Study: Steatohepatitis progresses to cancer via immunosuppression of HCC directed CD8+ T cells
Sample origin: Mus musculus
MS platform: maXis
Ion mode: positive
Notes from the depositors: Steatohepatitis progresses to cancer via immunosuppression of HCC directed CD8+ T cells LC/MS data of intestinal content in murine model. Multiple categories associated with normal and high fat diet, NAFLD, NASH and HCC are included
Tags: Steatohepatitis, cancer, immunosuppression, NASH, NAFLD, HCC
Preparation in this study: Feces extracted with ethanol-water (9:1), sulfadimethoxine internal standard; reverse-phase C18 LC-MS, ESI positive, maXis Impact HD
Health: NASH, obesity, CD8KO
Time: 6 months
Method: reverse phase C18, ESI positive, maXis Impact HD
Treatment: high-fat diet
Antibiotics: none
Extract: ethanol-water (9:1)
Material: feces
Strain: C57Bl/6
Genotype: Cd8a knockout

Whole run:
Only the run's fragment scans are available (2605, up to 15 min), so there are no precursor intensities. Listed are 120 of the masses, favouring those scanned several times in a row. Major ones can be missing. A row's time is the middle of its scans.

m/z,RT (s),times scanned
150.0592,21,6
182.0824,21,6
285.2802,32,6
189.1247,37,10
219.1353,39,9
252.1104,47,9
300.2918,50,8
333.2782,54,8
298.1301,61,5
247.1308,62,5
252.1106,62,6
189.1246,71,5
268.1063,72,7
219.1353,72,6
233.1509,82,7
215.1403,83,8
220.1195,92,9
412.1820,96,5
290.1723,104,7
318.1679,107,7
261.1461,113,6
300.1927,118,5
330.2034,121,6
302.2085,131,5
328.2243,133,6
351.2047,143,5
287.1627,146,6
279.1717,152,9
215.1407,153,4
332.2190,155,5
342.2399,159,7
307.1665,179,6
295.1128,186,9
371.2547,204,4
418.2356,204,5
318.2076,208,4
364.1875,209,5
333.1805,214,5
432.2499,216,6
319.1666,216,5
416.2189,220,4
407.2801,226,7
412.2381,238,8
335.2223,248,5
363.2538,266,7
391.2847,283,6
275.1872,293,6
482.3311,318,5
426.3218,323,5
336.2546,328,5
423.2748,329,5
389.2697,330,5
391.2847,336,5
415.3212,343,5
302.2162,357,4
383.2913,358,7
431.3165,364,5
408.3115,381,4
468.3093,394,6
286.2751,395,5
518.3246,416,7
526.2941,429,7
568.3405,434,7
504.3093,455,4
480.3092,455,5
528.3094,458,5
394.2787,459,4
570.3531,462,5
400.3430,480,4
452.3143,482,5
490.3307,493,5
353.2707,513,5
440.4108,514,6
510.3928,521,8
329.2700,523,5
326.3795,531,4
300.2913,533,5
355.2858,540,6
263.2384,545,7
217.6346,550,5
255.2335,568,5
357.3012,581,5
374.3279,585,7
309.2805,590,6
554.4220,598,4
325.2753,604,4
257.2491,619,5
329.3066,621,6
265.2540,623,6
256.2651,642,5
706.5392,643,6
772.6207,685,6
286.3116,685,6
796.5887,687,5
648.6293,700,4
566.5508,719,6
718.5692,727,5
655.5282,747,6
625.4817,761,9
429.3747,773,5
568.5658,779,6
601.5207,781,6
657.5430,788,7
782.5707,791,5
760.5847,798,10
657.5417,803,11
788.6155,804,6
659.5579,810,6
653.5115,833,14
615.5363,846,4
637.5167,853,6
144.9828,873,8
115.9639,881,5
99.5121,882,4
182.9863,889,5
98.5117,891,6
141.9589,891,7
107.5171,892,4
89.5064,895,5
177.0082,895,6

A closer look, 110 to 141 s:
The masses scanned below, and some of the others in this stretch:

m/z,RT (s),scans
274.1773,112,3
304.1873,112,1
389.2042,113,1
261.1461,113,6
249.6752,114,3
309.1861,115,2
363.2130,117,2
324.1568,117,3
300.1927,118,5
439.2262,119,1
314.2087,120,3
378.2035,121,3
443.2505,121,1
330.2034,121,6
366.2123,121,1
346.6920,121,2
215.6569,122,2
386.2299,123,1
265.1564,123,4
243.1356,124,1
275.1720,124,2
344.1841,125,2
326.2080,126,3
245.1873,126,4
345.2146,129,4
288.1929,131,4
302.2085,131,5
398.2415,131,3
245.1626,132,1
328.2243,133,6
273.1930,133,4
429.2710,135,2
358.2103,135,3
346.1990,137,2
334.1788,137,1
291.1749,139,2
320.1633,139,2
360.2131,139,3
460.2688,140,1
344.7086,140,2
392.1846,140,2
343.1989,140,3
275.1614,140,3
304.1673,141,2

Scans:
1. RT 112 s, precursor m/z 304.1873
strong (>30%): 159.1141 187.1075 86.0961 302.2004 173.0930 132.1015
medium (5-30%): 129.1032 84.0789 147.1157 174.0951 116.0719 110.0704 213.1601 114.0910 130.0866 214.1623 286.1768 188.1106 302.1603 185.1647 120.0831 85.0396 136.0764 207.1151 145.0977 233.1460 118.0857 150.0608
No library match. Formula candidates: C13H26N3O5+ 0.41. Mass differences fit H2O to 286.1768. Low-mass fragments fit 118.0857 C5H12NO2+, 116.0719 C5H10NO2+, 86.0961 C5H12N+, 85.0396 C3H5N2O+. Possible markers: 86.0961 (leucine or isoleucine immonium).

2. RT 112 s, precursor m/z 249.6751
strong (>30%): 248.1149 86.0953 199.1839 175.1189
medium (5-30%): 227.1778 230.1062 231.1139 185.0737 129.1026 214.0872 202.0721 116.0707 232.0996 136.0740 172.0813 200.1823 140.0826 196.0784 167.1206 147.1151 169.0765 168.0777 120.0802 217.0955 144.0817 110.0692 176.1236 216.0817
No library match. Formula: undetermined.

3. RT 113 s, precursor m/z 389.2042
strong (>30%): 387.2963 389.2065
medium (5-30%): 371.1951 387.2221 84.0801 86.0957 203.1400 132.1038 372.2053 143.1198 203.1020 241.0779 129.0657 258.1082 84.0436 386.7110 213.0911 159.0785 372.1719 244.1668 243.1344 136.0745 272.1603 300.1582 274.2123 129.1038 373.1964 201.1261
Likely formula C16H28N4O7 ([M+H]+, ion C16H29N4O7+).

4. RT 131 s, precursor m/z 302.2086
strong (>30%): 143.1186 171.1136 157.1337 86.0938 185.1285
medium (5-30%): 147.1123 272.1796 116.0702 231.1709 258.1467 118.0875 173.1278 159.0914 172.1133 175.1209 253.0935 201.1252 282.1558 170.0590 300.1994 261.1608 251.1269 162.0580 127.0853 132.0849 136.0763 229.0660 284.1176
Tentative composition C14H28N3O4+. This scan alone may not settle the call.
Peaks:
258.1467 = C11H20N3O4+ (C3H8 lost)
231.1709 = C11H23N2O3+ (C3H5NO lost)
201.1252 = C9H17N2O3+
185.1285 = C9H17N2O2+
173.1278 = C8H17N2O2+
172.1133 = C12H14N+
171.1136 = C8H15N2O2+
159.0914 = C10H11N2+
157.1337 = C8H17N2O+
147.1123 = C6H15N2O2+
143.1186 = C7H15N2O+
136.0763 = C8H10NO+
118.0875 = C5H12NO2+
116.0702 = C5H10NO2+
Ranked candidates for C14H27N3O4 [M+H]+:
Gly-Leu-Ile, CCC(C)C(NC(=O)C(CC(C)C)NC(=O)CN)C(=O)O (10%)
Gly-Ile-Ile, CCC(C)C(NC(=O)C(NC(=O)CN)C(C)CC)C(=O)O (7%)
Gly-Ile-Leu, CCC(C)C(NC(=O)CN)C(=O)NC(CC(C)C)C(=O)O (6%)
Gly-Leu-Leu, CC(C)CC(NC(=O)C(CC(C)C)NC(=O)CN)C(=O)O (5%)
Ala-Val-Leu, CC(C)CC(NC(=O)C(NC(=O)C(C)N)C(C)C)C(=O)O (4%)
something else (68%)

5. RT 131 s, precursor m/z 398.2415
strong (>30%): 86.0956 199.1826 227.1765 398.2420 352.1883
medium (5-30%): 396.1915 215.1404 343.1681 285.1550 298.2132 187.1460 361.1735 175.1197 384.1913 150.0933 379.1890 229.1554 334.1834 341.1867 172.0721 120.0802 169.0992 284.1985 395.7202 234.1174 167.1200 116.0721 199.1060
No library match. Formula: undetermined. Low-mass fragments fit 116.0721 C5H10NO2+, 86.0956 C5H12N+. Possible markers: 86.0956 (leucine or isoleucine immonium).

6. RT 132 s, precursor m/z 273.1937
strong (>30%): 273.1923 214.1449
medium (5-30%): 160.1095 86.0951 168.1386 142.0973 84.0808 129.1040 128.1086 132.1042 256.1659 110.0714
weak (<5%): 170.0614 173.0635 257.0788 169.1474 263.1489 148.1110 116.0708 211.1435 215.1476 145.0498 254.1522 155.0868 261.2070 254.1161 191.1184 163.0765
Likely formula C12H24N4O3 ([M+H]+, ion C12H25N4O3+). Class: Carboxylic acids and derivatives. This scan alone may not settle the call.
Peaks:
273.1923 = precursor
256.1659 = C12H22N3O3+ (NH3 lost)
214.1449 = C11H20NO3+ (CH5N3 lost)
211.1435 = C11H19N2O2+ (CH6N2O lost)
191.1184 = C11H15N2O+
168.1386 = C10H18NO+
148.1110 = C10H14N+
142.0973 = C6H12N3O+
129.1040 = C6H13N2O+
128.1086 = C7H14NO+
116.0708 = C5H10NO2+
110.0714 = C5H8N3+
86.0951 = C5H12N+
84.0808 = C5H10N+
Ranked candidates for C12H24N4O3 [M+H]+:
CCC(C)C(NC(=O)CCCCNC(=N)N)C(=O)O (in silico) (10%)
CC(C)CC(NC(=O)CCCCNC(=N)N)C(=O)O (in silico) (6%)
something else (84%)

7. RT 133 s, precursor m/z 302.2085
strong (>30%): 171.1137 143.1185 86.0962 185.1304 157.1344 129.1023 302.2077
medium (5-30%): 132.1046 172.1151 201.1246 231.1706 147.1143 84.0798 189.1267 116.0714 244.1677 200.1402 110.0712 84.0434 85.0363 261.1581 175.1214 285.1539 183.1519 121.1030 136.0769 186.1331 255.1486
Likely formula C14H27N3O4 ([M+H]+, ion C14H28N3O4+).
Peaks:
302.2077 = precursor
231.1706 = C11H23N2O3+ (C3H5NO lost)
201.1246 = C9H17N2O3+
200.1402 = C9H18N3O2+
189.1267 = C13H17O+
185.1304 = C9H17N2O2+
171.1137 = C8H15N2O2+
157.1344 = C8H17N2O+
147.1143 = C6H15N2O2+
143.1185 = C7H15N2O+
136.0769 = C8H10NO+
129.1023 = C6H13N2O+
121.1030 = C9H13+
116.0714 = C5H10NO2+
110.0712 = C5H8N3+
86.0962 = C5H12N+
84.0798 = C5H10N+
84.0434 = C4H6NO+
Ranked candidates for C14H27N3O4 [M+H]+:
Ala-Leu-Val, CC(C)CC(NC(=O)C(C)N)C(=O)NC(C(=O)O)C(C)C (16%)
Ala-Ile-Val, CCC(C)C(NC(=O)C(C)N)C(=O)NC(C(=O)O)C(C)C (9%)
Ala-Val-Leu, CC(C)CC(NC(=O)C(NC(=O)C(C)N)C(C)C)C(=O)O (3%)
something else (72%)

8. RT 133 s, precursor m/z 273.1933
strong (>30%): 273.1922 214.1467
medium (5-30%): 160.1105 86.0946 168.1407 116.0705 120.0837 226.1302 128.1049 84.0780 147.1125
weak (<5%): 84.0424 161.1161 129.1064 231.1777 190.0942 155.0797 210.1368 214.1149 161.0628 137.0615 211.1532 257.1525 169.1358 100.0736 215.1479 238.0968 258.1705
The ion is C12H25N4O3+. This scan alone may not settle the call.

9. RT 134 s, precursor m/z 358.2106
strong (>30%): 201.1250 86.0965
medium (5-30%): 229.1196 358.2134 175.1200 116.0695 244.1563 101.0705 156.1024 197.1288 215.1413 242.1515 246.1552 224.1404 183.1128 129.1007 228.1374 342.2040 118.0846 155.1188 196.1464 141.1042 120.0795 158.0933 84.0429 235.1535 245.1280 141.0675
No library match. Formula: undetermined. Low-mass fragments fit 116.0695 C5H10NO2+, 101.0705 C4H9N2O+, 86.0965 C5H12N+. Possible markers: 86.0965 (leucine or isoleucine immonium).

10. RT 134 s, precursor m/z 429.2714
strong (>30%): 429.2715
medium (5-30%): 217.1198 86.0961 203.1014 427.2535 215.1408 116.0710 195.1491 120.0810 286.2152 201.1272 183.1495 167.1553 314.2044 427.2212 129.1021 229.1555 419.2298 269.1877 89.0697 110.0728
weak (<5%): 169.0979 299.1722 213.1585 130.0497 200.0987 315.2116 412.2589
Likely formula C20H36N4O6 ([M+H]+, ion C20H37N4O6+). Class: Polypeptides. This scan alone may not settle the call.
Peaks:
429.2715 = precursor
299.1722 = C13H23N4O4+
269.1877 = C14H25N2O3+
229.1555 = C11H21N2O3+
217.1198 = C9H17N2O4+
215.1408 = C10H19N2O3+
213.1585 = C11H21N2O2+
203.1014 = C8H15N2O4+
201.1272 = C14H17O+
195.1491 = C11H19N2O+
183.1495 = C10H19N2O+
169.0979 = C8H13N2O2+
167.1553 = C10H19N2+
130.0497 = C5H8NO3+
129.1021 = C6H13N2O+
120.0810 = C8H10N+
116.0710 = C5H10NO2+
89.0697 = C3H9N2O+
86.0961 = C5H12N+

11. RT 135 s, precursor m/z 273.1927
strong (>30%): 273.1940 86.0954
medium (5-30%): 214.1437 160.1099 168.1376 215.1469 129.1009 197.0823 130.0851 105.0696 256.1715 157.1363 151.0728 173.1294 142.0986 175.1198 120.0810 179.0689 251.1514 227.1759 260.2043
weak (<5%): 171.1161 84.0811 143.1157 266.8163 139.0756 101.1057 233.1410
Likely formula C12H24N4O3 ([M+H]+, ion C12H25N4O3+). Class: Carboxylic acids and derivatives. This scan alone may not settle the call.
Peaks:
273.1940 = precursor
214.1437 = C11H20NO3+ (CH5N3 lost)
175.1198 = C6H15N4O2+ (C6H10O lost)
173.1294 = C8H17N2O2+
168.1376 = C10H18NO+
142.0986 = C6H12N3O+
139.0756 = C8H11O2+
129.1009 = C6H13N2O+
120.0810 = C8H10N+
105.0696 = C8H9+
86.0954 = C5H12N+
84.0811 = C5H10N+
Ranked candidates for C12H24N4O3 [M+H]+:
CCC(C)C(NC(=O)CCCCNC(=N)N)C(=O)O (in silico) (10%)
CC(C)CC(NC(=O)CCCCNC(=N)N)C(=O)O (in silico) (6%)
something else (84%)

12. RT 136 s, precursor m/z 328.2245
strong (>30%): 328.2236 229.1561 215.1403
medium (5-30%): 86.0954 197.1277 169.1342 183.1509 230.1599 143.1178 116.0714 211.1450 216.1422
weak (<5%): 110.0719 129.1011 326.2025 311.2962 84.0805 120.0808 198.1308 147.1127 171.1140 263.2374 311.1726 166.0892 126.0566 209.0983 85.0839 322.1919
Likely formula C16H29N3O4 ([M+H]+, ion C16H30N3O4+).
Peaks:
328.2236 = precursor
229.1561 = C11H21N2O3+ (C5H9NO lost)
215.1403 = C10H19N2O3+
211.1450 = C11H19N2O2+
197.1277 = C10H17N2O2+
183.1509 = C10H19N2O+
169.1342 = C9H17N2O+
147.1127 = C6H15N2O2+
143.1178 = C7H15N2O+
129.1011 = C6H13N2O+
120.0808 = C8H10N+
116.0714 = C5H10NO2+
110.0719 = C5H8N3+
86.0954 = C5H12N+
84.0805 = C5H10N+
Ranked candidates for C16H29N3O4 [M+H]+:
CCC(C)C(NC(=O)C1CCCN1C(=O)C(N)C(C)C)C(=O)O (24%)
Diprotin B, CC(C)CC(NC(=O)C1CCCN1C(=O)C(N)C(C)C)C(=O)O (17%)
Ile-Pro-Val, CCC(C)C(N)C(=O)N1CCCC1C(=O)NC(C(=O)O)C(C)C (7%)
something else (52%)

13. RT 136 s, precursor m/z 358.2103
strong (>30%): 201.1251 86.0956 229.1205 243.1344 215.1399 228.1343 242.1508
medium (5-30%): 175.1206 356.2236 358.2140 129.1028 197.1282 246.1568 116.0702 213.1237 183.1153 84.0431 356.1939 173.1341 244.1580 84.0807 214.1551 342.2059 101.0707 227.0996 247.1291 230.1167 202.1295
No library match. Formula: undetermined. Low-mass fragments fit 116.0702 C5H10NO2+, 101.0707 C4H9N2O+, 86.0956 C5H12N+, 84.0807 C5H10N+. Possible markers: 86.0956 (leucine or isoleucine immonium).

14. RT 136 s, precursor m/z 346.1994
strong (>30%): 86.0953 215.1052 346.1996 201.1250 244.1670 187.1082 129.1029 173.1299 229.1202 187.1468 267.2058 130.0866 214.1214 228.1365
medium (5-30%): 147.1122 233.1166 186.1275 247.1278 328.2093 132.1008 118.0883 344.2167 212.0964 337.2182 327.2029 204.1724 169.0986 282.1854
Likely formula C15H27N3O6 ([M+H]+, ion C15H28N3O6+).
Peaks:
346.1996 = precursor
247.1278 = C10H19N2O5+ (C5H9NO lost)
244.1670 = C11H22N3O3+
233.1166 = C14H17O3+
229.1202 = C10H17N2O4+
214.1214 = C14H16NO+
201.1250 = C9H17N2O3+
187.1468 = C14H19+
187.1082 = C8H15N2O3+
186.1275 = C13H16N+
173.1299 = C8H17N2O2+
169.0986 = C8H13N2O2+
147.1122 = C6H15N2O2+
132.1008 = C6H14NO2+
130.0866 = C6H12NO2+
129.1029 = C6H13N2O+
86.0953 = C5H12N+

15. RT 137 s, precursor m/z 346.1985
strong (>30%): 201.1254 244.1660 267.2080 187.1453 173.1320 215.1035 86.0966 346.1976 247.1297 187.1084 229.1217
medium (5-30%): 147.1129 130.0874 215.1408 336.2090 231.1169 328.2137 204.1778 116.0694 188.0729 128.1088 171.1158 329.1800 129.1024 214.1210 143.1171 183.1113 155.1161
Likely formula C15H27N3O6 ([M+H]+, ion C15H28N3O6+).
Peaks:
346.1976 = precursor
247.1297 = C10H19N2O5+ (C5H9NO lost)
244.1660 = C11H22N3O3+
215.1408 = C10H19N2O3+
215.1035 = C9H15N2O4+
201.1254 = C9H17N2O3+
187.1453 = C9H19N2O2+
187.1084 = C8H15N2O3+
173.1320 = C13H17+
171.1158 = C13H15+
147.1129 = C6H15N2O2+
143.1171 = C7H15N2O+
130.0874 = C6H12NO2+
129.1024 = C6H13N2O+
116.0694 = C5H10NO2+
86.0966 = C5H12N+

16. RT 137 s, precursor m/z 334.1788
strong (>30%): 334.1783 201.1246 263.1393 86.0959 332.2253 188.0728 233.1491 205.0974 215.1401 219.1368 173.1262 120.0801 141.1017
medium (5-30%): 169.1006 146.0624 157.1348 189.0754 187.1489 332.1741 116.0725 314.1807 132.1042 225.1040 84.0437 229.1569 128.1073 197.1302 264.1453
Tentatively Ala-Pro-Phe, CC(N)C(=O)N1CCCC1C(=O)NC(Cc1ccccc1)C(=O)O or a related isomer (C17H23N3O4, [M+H]+). This scan alone may not settle the call.
Peaks:
334.1783 = precursor
263.1393 = C14H19N2O3+ (C3H5NO lost)
225.1040 = C14H13N2O+
215.1401 = C10H19N2O3+
205.0974 = C11H13N2O2+
201.1246 = C9H17N2O3+
197.1302 = C10H17N2O2+
187.1489 = C14H19+
169.1006 = C13H13+
157.1348 = C8H17N2O+
141.1017 = C7H13N2O+
128.1073 = C7H14NO+
120.0801 = C8H10N+
86.0959 = C5H12N+
84.0437 = C4H6NO+

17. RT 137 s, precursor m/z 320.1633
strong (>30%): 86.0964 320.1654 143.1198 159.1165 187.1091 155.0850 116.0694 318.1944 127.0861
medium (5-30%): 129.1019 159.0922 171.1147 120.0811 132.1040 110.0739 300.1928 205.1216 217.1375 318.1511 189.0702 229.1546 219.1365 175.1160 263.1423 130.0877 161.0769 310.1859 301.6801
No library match. Formula: undetermined. Low-mass fragments fit 130.0877 C6H12NO2+, 120.0811 C8H10N+, 116.0694 C5H10NO2+, 86.0964 C5H12N+. Possible markers: 120.0811 (phenylalanine immonium), 86.0964 (leucine or isoleucine immonium).

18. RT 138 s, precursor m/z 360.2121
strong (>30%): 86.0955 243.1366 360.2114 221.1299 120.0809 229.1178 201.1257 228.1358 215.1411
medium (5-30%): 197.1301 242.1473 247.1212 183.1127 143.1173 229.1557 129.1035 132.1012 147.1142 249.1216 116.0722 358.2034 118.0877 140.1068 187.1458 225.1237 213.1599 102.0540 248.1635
Likely formula C16H29N3O6 ([M+H]+, ion C16H30N3O6+).
Peaks:
360.2114 = precursor
248.1635 = C15H22NO2+
229.1557 = C11H21N2O3+
229.1178 = C10H17N2O4+
228.1358 = C10H18N3O3+
225.1237 = C11H17N2O3+
215.1411 = C10H19N2O3+
213.1599 = C11H21N2O2+
201.1257 = C9H17N2O3+
197.1301 = C10H17N2O2+
187.1458 = C9H19N2O2+
183.1127 = C9H15N2O2+
147.1142 = C6H15N2O2+
143.1173 = C7H15N2O+
140.1068 = C8H14NO+
132.1012 = C6H14NO2+
129.1035 = C6H13N2O+
120.0809 = C8H10N+
118.0877 = C5H12NO2+
116.0722 = C5H10NO2+
102.0540 = C4H8NO2+
86.0955 = C5H12N+

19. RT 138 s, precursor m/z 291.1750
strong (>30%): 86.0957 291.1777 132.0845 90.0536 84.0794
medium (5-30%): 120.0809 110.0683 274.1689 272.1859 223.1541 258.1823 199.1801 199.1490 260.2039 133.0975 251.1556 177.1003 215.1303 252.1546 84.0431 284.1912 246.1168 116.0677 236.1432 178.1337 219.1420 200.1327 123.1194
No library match. Formula candidates: C13H27N2O3S+ 0.75. Top candidate: [M+H]+ of C13H26N2O3S. Under C13H27N2O3S+: peaks explained: 246.1168 C11H20NO3S+, 219.1420 C11H23O2S+, 199.1801 C11H23N2O+, 133.0975 C5H13N2O2+, 132.0845 C6H14NS+, 120.0809 C8H10N+, 90.0536 C3H8NO2+, 86.0957 C5H12N+, 84.0794 C5H10N+, 84.0431 C4H6NO+. Mass differences fit C2H7N to 246.1168.

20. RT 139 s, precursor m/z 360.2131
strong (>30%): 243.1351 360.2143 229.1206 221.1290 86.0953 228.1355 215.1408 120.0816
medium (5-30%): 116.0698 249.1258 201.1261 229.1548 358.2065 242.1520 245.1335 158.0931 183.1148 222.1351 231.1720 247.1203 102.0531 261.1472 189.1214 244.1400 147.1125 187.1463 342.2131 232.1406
Tentative composition C16H30N3O6+.
Peaks:
360.2143 = precursor
249.1258 = C13H17N2O3+
243.1351 = C11H19N2O4+
231.1720 = C11H23N2O3+
229.1548 = C11H21N2O3+
228.1355 = C10H18N3O3+
215.1408 = C10H19N2O3+
201.1261 = C14H17O+
187.1463 = C9H19N2O2+
183.1148 = C9H15N2O2+
158.0931 = C6H12N3O2+
147.1125 = C6H15N2O2+
120.0816 = C8H10N+
116.0698 = C5H10NO2+
86.0953 = C5H12N+

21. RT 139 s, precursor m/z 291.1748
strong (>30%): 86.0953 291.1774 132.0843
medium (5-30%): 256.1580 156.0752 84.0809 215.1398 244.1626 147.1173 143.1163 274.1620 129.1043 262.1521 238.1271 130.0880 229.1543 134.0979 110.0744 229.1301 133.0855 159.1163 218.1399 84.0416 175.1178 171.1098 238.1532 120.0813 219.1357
Tentative composition C13H27N2O3S+. This scan alone may not settle the call.
Peaks:
291.1774 = precursor
238.1271 = C13H20NOS+ (2 H2O + NH3 lost)
229.1543 = C11H21N2O3+ (C2H6S lost)
215.1398 = C10H19N2O3+ (C3H8S lost)
159.1163 = C12H15+
147.1173 = C11H15+
134.0979 = C9H12N+
132.0843 = C6H14NS+
130.0880 = C6H12NO2+
120.0813 = C8H10N+
86.0953 = C5H12N+
84.0809 = C5H10N+

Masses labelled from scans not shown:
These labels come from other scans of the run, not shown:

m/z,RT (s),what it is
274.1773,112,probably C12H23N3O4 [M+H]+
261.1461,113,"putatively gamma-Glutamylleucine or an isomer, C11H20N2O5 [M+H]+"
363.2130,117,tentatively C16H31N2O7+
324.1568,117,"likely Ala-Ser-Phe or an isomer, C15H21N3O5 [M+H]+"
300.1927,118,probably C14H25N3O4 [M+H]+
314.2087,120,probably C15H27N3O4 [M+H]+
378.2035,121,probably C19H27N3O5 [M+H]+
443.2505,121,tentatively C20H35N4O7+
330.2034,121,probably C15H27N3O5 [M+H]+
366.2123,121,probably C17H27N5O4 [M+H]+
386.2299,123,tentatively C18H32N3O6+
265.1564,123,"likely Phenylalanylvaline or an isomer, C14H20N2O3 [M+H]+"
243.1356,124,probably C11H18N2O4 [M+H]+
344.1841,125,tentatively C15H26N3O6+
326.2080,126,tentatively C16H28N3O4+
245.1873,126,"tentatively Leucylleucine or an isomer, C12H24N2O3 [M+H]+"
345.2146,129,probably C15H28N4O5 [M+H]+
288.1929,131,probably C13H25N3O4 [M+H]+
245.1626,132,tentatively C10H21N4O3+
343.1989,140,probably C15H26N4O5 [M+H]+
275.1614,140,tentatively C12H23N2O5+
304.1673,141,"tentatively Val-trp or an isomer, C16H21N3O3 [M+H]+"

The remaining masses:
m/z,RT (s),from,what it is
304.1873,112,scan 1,unassigned
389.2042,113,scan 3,probably C16H28N4O7 [M+H]+
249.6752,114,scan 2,unassigned
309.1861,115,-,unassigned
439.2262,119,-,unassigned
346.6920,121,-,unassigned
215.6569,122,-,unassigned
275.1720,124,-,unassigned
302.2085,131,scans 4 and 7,probably C14H27N3O4 [M+H]+
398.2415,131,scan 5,unassigned
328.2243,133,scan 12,probably C16H29N3O4 [M+H]+
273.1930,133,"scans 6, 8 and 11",probably C12H24N4O3 [M+H]+
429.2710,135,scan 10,probably C20H36N4O6 [M+H]+
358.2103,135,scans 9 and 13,unassigned
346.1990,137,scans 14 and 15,probably C15H27N3O6 [M+H]+
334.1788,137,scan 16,"tentatively Ala-Pro-Phe or an isomer, C17H23N3O4 [M+H]+"
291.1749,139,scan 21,tentatively C13H27N2O3S+
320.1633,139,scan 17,unassigned
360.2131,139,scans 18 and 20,probably C16H29N3O6 [M+H]+
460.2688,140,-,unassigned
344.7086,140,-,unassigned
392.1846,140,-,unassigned